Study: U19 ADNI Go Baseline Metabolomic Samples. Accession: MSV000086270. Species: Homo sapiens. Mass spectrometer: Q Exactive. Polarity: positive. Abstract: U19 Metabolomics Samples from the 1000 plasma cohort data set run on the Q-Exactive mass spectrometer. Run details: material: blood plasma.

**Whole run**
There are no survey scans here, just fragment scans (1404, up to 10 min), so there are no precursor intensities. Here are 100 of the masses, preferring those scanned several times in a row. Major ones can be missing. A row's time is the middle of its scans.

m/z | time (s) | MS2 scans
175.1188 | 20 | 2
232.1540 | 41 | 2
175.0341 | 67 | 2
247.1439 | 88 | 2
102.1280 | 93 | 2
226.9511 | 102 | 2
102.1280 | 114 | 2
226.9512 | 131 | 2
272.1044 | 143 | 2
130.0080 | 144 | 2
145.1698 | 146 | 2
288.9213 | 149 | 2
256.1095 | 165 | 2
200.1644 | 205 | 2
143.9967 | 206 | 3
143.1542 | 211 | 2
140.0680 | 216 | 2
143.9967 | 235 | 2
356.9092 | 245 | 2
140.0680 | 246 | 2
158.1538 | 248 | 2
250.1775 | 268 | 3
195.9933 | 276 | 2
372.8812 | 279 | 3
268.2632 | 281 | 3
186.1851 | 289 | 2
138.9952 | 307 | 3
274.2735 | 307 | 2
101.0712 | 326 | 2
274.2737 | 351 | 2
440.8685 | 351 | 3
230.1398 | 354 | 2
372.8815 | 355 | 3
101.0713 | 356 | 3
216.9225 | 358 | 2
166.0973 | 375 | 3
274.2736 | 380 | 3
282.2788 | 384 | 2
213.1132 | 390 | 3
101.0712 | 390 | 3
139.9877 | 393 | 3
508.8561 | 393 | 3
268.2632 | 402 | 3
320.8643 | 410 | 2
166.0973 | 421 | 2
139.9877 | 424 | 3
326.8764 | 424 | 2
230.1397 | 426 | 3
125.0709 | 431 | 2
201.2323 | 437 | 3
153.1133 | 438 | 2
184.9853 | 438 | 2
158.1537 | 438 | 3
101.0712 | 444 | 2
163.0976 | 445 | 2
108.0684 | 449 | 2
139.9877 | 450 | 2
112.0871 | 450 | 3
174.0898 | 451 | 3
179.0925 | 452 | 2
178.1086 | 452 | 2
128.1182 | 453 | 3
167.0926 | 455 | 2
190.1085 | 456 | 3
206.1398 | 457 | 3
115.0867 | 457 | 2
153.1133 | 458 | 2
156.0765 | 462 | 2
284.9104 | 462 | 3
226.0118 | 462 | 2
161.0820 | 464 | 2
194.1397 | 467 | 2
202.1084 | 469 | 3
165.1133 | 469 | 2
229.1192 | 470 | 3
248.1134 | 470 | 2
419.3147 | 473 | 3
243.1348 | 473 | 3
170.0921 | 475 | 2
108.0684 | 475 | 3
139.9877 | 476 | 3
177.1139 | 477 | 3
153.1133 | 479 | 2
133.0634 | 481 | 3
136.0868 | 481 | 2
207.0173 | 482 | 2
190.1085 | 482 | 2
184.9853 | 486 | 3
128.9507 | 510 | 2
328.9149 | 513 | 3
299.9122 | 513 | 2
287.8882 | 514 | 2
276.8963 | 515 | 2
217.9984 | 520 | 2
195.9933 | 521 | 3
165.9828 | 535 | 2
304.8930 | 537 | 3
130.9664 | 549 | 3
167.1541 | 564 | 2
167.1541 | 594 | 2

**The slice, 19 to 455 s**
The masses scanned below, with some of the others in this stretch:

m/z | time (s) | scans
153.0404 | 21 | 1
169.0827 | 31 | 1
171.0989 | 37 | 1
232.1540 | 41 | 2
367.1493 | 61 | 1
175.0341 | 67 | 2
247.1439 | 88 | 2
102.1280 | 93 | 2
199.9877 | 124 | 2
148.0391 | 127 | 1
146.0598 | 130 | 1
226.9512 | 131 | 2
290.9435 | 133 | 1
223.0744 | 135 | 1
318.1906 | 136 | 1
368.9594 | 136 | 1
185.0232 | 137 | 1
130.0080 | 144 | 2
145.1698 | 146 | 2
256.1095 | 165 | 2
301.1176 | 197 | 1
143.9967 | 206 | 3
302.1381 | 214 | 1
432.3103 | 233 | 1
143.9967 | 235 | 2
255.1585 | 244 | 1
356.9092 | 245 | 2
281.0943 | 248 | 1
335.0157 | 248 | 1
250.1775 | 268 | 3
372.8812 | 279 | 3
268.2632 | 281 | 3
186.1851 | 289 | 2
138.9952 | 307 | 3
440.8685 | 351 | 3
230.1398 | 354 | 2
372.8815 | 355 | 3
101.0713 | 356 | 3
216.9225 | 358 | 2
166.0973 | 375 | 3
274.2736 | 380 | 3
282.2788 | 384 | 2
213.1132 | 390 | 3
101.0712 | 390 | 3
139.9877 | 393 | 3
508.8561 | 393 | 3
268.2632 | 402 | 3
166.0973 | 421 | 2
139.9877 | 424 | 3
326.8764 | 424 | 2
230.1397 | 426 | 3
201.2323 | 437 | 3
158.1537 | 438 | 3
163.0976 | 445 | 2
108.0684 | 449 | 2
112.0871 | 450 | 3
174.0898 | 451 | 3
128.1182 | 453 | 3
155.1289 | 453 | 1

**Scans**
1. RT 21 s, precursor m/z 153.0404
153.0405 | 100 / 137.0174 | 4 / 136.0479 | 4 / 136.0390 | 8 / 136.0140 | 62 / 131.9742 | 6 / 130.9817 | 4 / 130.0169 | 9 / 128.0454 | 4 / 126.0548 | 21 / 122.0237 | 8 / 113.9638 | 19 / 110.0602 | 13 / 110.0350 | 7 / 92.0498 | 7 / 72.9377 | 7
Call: Ion C5H5N4O2+, likely [M+H]+ of C5H4N4O2; structure open.

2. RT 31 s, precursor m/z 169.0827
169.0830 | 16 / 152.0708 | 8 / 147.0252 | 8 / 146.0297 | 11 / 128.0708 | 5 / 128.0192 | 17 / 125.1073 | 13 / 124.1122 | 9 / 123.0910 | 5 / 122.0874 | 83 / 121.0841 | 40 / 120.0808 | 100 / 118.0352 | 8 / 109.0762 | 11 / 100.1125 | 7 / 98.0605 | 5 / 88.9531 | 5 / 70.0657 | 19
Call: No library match. No formula scored well.

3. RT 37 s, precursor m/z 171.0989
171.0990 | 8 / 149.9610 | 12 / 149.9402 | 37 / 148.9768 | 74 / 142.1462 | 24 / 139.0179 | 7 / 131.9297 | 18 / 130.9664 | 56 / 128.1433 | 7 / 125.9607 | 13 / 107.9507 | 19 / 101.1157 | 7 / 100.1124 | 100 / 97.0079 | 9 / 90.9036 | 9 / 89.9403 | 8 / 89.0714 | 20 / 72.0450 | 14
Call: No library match. No formula scored well.

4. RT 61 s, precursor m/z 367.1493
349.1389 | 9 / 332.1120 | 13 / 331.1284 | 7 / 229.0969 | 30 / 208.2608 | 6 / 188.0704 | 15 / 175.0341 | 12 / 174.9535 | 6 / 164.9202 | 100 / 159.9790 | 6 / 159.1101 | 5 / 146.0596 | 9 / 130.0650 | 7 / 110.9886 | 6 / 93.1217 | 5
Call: Composition C17H23N2O7+; not identified further. Some main peaks are unassigned, so the spectrum may be mixed.

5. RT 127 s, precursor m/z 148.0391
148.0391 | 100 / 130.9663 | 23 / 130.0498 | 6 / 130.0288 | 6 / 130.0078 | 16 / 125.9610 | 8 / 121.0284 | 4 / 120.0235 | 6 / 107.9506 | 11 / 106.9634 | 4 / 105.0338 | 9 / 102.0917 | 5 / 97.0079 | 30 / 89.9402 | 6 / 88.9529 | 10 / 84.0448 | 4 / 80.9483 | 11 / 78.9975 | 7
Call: Ion C8H6NO2+, likely [M+H]+ of C8H5NO2; structure open.

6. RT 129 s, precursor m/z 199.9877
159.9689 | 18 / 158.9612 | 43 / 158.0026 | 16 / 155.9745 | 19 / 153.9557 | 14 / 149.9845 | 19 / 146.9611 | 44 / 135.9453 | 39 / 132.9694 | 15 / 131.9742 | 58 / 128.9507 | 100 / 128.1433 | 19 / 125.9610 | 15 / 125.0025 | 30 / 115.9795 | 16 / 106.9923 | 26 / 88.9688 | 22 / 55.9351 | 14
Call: Reads as inorganic or metal-containing ion.

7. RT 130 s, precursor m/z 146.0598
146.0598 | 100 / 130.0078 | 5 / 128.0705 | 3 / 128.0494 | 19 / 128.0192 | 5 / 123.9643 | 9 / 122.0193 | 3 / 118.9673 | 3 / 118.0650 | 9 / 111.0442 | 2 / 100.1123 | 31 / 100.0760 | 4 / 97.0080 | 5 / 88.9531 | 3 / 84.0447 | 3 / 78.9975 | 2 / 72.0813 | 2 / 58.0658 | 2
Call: Composition C9H8NO+; not identified further.

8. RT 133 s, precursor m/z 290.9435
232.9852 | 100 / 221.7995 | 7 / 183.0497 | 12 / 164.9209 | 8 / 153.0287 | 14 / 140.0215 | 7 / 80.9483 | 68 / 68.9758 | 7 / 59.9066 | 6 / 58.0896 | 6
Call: Reads as inorganic or metal-containing ion.

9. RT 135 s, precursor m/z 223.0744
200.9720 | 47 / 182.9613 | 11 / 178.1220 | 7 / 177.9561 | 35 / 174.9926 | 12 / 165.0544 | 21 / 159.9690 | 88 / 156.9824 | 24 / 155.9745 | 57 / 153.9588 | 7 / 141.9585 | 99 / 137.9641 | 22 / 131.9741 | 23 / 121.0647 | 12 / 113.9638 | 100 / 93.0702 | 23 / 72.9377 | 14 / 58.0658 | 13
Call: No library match. No formula scored well. Fragments with one fitting formula: 121.0647 C8H9O+, 93.0702 C7H9+.

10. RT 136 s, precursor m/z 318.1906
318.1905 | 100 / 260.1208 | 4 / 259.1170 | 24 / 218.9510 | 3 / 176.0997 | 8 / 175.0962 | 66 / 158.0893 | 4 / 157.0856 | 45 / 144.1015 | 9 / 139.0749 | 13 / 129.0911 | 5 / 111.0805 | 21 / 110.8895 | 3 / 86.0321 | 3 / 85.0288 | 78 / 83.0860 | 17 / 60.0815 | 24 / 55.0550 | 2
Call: A weak lead: CAR 8:1;O2, C15H27NO6, [M+H]+.
Fragment ions:
- m/z 60.0815 C3H10N+
- m/z 83.0860 C6H11+
- m/z 85.0288 C4H5O2+
- m/z 111.0805 C7H11O+
- m/z 129.0911 C7H13O2+
- m/z 139.0749 C8H11O2+
- m/z 144.1015 C7H14NO2+
- m/z 157.0856 C8H13O3+
- m/z 175.0962 C8H15O4+
- m/z 259.1170 C12H19O6+ loss of C3H9N
- m/z 318.1905 precursor

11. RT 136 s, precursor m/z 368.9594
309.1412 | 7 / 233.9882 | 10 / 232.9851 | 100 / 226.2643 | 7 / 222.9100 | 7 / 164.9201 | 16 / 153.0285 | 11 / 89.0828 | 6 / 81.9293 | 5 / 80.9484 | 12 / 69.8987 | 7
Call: Reads as inorganic or metal-containing ion.

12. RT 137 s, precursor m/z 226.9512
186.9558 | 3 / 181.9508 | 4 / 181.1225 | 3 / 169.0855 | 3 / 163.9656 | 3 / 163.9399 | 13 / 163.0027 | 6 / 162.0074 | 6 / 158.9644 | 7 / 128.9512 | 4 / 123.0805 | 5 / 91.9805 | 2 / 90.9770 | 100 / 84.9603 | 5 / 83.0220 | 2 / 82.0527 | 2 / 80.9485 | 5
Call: Reads as salt cluster ion.

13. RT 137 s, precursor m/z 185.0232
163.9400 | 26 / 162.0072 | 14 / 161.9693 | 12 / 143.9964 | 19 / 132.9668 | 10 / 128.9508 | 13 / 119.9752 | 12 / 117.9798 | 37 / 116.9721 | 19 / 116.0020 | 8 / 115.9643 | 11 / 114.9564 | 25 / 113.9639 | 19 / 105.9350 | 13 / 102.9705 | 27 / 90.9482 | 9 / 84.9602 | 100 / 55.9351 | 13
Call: Reads as inorganic or metal-containing ion.

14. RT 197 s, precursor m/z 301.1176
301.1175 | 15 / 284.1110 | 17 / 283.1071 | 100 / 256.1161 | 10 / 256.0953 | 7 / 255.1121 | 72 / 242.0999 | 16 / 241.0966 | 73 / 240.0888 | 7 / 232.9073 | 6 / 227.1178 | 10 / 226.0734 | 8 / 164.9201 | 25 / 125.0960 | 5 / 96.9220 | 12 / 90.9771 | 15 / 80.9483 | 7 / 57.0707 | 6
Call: Composition C16H17N2O4+; not identified further.
Candidates for C16H16N2O4 [M+H]+, with the chance of each:
- C=CC1=C(C)C(=CC2=NC(=O)C(CCC(=O)O)=C2C)NC1=O, p=8%
- C=CC1=C(C)C(=O)NC1=CC1=C(C)C(=CCC(=O)O)C(=O)N1 (in silico), p=6%
- CCc1cc(=O)n(C)c2c1C(=O)C1=C(NC(O)C=C1C)C2=O, p=3%
- none of these, p=83%
Fragment ions:
- m/z 57.0707 C4H9+
- m/z 125.0960 C8H13O+
- m/z 227.1178 C14H15N2O+ loss of C2H2O3
- m/z 241.0966 C14H13N2O2+ loss of C2H4O2
- m/z 255.1121 C15H15N2O2+ loss of CH2O2
- m/z 283.1071 C16H15N2O3+ loss of H2O
- m/z 301.1175 precursor

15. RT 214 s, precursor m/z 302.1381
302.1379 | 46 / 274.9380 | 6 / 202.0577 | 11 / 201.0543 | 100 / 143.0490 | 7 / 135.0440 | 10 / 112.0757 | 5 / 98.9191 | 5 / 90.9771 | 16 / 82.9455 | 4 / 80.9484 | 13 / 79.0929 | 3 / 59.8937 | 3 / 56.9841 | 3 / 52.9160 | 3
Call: Composition C17H20NO4+; not identified further.
Fragment ions:
- m/z 112.0757 C6H10NO+
- m/z 135.0440 C8H7O2+
- m/z 143.0490 C10H7O+
- m/z 201.0543 C12H9O3+
- m/z 302.1379 precursor

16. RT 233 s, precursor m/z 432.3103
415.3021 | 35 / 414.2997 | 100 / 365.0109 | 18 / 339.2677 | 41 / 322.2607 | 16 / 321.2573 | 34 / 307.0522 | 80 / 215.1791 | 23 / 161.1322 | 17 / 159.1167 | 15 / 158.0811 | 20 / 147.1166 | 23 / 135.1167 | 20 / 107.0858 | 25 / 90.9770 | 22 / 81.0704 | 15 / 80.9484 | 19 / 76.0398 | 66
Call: Composition C26H42NO4+; not identified further.
Fragment ions:
- m/z 76.0398 C2H6NO2+
- m/z 81.0704 C6H9+
- m/z 107.0858 C8H11+
- m/z 135.1167 C10H15+
- m/z 147.1166 C11H15+
- m/z 158.0811 C7H12NO3+
- m/z 159.1167 C12H15+
- m/z 161.1322 C12H17+
- m/z 215.1791 C16H23+
- m/z 321.2573 C24H33+
- m/z 339.2677 C24H35O+ loss of C2H7NO3
- m/z 414.2997 C26H40NO3+ loss of H2O

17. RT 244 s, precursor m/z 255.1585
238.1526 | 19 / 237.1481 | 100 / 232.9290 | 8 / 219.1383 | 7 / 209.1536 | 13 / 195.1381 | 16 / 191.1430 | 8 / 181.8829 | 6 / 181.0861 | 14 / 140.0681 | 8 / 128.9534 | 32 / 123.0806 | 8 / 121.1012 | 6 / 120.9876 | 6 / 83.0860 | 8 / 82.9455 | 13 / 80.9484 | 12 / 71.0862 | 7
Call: Ion C14H23O4+, likely [M+H]+ of C14H22O4; structure open.
Fragment ions:
- m/z 71.0862 C5H11+
- m/z 83.0860 C6H11+
- m/z 121.1012 C9H13+
- m/z 123.0806 C8H11O+
- m/z 181.0861 C10H13O3+ loss of C4H10O
- m/z 191.1430 C13H19O+ loss of CH2O2 + H2O
- m/z 195.1381 C12H19O2+ loss of C2H4O2
- m/z 209.1536 C13H21O2+ loss of CH2O2
- m/z 219.1383 C14H19O2+ loss of 2 H2O
- m/z 237.1481 C14H21O3+ loss of H2O

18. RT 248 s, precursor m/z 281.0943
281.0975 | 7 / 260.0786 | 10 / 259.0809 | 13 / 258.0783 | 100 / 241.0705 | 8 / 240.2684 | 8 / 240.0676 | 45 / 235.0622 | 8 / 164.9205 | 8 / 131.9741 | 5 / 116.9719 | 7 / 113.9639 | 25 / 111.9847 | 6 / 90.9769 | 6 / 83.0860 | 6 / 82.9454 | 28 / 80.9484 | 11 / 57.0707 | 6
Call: Probably not a sample metabolite as such: iron adduct ion, FeC12H21N2O2+.

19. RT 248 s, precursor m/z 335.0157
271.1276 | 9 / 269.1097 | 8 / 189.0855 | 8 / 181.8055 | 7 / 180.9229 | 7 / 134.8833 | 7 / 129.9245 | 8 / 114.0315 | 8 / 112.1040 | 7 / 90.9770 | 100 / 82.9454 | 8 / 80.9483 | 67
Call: Reads as inorganic or metal-containing ion.

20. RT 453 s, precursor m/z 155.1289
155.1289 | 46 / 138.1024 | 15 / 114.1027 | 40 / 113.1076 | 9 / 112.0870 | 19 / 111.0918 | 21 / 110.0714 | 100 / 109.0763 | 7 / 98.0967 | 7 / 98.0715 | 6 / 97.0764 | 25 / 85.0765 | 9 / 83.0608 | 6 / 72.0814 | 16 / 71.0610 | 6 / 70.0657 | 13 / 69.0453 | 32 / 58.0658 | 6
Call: Composition C7H15N4+; not identified further.
Fragment ions:
- m/z 58.0658 C3H8N+ loss of C4H7N3
- m/z 69.0453 C3H5N2+ loss of C4H10N2
- m/z 70.0657 C4H8N+ loss of C3H7N3
- m/z 71.0610 C3H7N2+ loss of C4H8N2
- m/z 72.0814 C4H10N+ loss of C3H5N3
- m/z 83.0608 C4H7N2+ loss of C3H8N2
- m/z 85.0765 C4H9N2+ loss of C3H6N2
- m/z 97.0764 C5H9N2+ loss of C2H6N2
- m/z 98.0715 C4H8N3+ loss of C3H7N
- m/z 98.0967 C6H12N+ loss of CH3N3
- m/z 109.0763 C6H9N2+ loss of CH6N2
- m/z 110.0714 C5H8N3+ loss of C2H7N
- m/z 111.0918 C6H11N2+ loss of CH4N2
- m/z 112.0870 C5H10N3+ loss of C2H5N
- m/z 113.1076 C6H13N2+ loss of CH2N2
- m/z 114.1027 C5H12N3+ loss of C2H3N
- m/z 138.1024 C7H12N3+ loss of NH3
- m/z 155.1289 precursor

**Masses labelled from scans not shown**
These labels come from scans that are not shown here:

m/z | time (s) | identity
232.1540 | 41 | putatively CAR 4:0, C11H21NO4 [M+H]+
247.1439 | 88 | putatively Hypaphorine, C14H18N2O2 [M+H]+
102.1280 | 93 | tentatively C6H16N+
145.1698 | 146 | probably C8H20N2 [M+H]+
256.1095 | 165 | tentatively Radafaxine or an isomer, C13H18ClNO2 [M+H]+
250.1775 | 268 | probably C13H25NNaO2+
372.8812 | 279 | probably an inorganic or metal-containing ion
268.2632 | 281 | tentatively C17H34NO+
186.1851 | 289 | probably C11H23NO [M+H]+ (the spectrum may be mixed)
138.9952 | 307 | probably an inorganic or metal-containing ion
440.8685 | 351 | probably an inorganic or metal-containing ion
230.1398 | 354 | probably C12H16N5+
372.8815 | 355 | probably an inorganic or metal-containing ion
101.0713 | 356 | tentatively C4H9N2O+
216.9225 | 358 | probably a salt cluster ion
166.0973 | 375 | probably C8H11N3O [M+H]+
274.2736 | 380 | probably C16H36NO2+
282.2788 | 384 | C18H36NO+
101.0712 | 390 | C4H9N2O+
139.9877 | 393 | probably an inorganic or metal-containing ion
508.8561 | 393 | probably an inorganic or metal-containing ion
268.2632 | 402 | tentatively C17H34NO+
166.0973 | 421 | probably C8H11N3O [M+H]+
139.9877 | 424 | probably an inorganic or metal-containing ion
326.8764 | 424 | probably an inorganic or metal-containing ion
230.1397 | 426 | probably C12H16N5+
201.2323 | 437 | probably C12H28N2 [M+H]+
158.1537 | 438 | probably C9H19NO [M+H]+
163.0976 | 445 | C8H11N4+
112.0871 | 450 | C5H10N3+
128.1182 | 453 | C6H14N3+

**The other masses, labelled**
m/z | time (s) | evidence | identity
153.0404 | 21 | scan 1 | probably C5H4N4O2 [M+H]+
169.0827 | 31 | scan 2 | unassigned
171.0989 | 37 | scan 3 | unassigned
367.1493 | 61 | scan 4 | probably C17H23N2O7+ (the spectrum may be mixed)
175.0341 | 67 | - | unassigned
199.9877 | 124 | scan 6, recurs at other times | probably an inorganic or metal-containing ion (perhaps background, or a peak's tail)
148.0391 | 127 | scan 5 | probably C8H5NO2 [M+H]+
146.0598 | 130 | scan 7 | probably C9H8NO+
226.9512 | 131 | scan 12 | probably a salt cluster ion
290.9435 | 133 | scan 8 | probably an inorganic or metal-containing ion
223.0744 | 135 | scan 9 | unassigned
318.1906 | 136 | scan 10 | tentatively CAR 8:1;O2, C15H27NO6 [M+H]+
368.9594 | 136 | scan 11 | probably an inorganic or metal-containing ion
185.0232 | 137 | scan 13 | probably an inorganic or metal-containing ion
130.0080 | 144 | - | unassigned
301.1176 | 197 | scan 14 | C16H17N2O4+
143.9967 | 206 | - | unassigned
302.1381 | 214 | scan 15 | C17H20NO4+
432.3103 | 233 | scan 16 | C26H42NO4+
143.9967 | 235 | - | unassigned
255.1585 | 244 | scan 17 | probably C14H22O4 [M+H]+
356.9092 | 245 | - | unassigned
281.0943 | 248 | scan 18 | probably an iron adduct ion
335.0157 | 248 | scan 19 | probably an inorganic or metal-containing ion
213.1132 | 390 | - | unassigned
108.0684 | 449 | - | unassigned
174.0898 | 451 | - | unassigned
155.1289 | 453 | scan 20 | C7H15N4+